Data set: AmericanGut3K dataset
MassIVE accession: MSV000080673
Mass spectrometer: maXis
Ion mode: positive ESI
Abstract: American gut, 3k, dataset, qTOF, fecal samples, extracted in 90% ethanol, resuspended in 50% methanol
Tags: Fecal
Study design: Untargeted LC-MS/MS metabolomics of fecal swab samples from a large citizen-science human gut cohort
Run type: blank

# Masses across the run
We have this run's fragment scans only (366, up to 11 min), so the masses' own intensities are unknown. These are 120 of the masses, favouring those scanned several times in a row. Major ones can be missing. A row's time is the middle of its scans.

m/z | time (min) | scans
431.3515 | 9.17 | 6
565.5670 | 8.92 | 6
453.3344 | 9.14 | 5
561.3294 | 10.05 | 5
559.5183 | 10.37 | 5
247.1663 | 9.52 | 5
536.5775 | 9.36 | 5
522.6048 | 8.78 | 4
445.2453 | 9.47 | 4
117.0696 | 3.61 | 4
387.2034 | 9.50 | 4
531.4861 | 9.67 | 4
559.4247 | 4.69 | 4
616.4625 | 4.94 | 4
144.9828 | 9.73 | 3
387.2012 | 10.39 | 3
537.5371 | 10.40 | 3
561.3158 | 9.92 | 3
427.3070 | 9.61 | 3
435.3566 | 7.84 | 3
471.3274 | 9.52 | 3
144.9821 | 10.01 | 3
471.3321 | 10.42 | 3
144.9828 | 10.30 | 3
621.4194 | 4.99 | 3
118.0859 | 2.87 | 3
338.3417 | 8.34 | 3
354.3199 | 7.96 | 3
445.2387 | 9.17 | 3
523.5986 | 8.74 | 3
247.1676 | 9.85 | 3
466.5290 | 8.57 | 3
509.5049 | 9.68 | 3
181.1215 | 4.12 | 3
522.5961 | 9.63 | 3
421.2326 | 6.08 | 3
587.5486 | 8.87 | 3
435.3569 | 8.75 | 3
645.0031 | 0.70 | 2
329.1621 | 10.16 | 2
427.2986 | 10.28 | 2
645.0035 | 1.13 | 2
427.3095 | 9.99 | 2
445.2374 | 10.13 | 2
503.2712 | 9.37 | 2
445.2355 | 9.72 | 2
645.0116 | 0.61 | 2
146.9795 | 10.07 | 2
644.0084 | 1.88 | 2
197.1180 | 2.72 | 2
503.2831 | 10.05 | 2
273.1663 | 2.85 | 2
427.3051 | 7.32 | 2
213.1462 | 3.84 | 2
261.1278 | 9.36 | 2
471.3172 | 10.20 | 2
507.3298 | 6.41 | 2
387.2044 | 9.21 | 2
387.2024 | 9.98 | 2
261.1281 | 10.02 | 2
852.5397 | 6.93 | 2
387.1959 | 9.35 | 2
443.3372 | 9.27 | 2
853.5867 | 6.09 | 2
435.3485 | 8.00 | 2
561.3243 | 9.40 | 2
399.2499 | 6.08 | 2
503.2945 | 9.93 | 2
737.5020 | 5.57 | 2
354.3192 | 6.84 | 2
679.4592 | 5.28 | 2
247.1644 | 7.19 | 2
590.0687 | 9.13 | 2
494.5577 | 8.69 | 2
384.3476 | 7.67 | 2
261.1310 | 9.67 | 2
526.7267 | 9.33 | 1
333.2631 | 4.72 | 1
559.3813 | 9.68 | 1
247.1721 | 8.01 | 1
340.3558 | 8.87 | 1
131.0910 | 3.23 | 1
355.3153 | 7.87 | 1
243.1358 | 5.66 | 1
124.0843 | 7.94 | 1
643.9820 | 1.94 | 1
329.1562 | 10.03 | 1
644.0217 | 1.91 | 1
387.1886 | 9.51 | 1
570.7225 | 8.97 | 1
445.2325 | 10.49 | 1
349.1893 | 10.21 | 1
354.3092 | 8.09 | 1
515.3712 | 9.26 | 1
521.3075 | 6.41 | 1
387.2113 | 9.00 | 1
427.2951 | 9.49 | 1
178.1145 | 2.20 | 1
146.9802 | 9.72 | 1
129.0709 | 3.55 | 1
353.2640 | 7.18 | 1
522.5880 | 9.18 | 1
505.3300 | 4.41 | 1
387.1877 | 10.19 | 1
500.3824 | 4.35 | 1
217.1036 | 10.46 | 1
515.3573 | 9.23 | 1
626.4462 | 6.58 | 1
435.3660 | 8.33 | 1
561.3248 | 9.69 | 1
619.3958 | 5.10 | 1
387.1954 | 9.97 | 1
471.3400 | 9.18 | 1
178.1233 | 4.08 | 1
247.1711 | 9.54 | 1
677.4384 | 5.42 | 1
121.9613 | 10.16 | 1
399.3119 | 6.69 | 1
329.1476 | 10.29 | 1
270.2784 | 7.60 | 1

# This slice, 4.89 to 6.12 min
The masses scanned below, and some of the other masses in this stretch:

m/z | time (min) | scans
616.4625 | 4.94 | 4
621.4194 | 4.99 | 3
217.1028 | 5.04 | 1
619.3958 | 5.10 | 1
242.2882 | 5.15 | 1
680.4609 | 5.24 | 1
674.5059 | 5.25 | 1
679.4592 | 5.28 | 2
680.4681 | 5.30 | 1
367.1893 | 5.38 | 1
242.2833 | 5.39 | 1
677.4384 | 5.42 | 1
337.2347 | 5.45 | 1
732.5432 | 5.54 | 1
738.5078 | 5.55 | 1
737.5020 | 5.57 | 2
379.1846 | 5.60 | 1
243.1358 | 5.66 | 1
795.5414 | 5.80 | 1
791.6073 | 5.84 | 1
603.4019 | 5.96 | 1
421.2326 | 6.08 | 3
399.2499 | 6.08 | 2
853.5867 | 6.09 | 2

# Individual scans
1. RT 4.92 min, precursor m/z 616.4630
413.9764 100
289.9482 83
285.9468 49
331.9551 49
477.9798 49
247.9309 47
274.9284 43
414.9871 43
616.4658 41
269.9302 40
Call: Tentative composition C30H66NO11+. This scan alone may not settle the call. Some main peaks are unassigned, so the spectrum may be mixed.

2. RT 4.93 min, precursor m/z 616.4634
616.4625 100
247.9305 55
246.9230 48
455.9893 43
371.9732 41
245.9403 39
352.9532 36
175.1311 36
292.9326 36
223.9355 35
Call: The ion is C30H66NO11+. This scan alone may not settle the call. Some main peaks are unassigned, so the spectrum may be mixed.

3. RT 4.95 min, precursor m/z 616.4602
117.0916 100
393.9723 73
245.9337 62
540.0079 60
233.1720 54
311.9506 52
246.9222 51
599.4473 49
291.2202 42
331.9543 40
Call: Tentative composition C30H66NO11+. This scan alone may not settle the call. Some main peaks are unassigned, so the spectrum may be mixed.

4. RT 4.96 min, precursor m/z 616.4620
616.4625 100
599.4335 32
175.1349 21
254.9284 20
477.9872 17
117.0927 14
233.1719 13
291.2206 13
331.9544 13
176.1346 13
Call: The ion is C30H66NO11+. This scan alone may not settle the call.

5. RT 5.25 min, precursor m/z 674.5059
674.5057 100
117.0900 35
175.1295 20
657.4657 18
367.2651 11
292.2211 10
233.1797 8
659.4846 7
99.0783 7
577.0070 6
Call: The ion is C33H72NO12+. This scan alone may not settle the call.

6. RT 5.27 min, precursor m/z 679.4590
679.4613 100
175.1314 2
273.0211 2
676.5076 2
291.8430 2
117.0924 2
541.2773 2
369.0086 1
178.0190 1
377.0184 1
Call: Tentative composition C33H68NaO12+. This ion alone may not settle the call.

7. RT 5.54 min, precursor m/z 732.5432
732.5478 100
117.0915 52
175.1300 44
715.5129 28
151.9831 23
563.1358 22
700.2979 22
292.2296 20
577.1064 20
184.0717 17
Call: Losses from the precursor: NH3 to 715.5129. Fragments with one fitting formula: 117.0915 C6H13O2+. Formula: undetermined. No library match.

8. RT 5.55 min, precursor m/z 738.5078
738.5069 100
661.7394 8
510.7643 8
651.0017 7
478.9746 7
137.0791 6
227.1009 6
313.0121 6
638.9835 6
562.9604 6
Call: Tentative composition C41H73NO8P+. This scan alone may not settle the call.

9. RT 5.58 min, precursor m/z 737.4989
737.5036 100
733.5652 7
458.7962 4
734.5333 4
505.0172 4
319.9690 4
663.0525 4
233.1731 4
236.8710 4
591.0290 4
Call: The ion is C36H74NaO13+. This ion alone may not settle the call.

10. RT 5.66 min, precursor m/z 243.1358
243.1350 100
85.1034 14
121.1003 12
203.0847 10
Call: Tentative composition C14H20NaO2+.

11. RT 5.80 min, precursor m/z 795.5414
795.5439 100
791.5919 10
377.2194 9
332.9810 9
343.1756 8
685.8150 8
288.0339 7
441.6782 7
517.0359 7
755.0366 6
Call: Tentative composition C39H80NaO14+. This ion alone may not settle the call.

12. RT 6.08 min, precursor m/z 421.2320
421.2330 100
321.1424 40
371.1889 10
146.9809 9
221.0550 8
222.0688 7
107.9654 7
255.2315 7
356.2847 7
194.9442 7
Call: Tentatively Tri(butoxyethyl)phosphate, CCCCOCCOP(=O)(OCCOCCCC)OCCOCCCC (C18H39O7P, [M+Na]+).

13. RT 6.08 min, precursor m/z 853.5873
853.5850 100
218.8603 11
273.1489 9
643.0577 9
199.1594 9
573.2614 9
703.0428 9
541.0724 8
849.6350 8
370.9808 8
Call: Tentative composition C42H86NaO15+. This ion alone may not settle the call.

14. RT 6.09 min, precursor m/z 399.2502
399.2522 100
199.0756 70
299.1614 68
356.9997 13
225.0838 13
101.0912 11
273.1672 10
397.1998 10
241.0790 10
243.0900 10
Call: Elutes with scan 12, and the two masses fit one molecule, C18H39O7P, as [M+Na]+ there and [M+H]+ here. That would make the ion C18H40O7P+.

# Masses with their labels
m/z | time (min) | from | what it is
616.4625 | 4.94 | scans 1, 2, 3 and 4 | tentatively C30H66NO11+ (the spectrum may be mixed)
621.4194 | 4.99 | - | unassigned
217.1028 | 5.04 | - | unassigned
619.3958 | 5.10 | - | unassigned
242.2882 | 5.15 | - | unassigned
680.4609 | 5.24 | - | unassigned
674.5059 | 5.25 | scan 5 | probably C33H72NO12+
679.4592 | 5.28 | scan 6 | tentatively C33H68NaO12+
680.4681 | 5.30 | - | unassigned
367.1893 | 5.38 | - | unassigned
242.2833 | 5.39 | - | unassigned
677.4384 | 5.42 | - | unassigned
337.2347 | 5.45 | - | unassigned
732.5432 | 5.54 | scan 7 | unassigned
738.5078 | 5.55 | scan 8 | tentatively C41H73NO8P+
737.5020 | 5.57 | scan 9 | probably C36H74NaO13+
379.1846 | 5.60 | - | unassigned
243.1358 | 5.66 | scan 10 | tentatively C14H20NaO2+
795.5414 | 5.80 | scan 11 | tentatively C39H80NaO14+
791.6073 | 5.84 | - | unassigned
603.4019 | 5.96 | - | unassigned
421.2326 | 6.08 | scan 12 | tentatively Tri(butoxyethyl)phosphate, C18H39O7P [M+Na]+, usually a lab contaminant
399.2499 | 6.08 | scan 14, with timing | probably [M+H]+ of the molecule that gives 421.2326 (tentatively Tri(butoxyethyl)phosphate), usually a lab contaminant
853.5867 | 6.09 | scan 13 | tentatively C42H86NaO15+

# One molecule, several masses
- At 6.08 min, 2 masses probably come from one molecule, tentatively Tri(butoxyethyl)phosphate (C18H39O7P), usually a lab contaminant: 421.2326 [M+Na]+ and 399.2499 [M+H]+.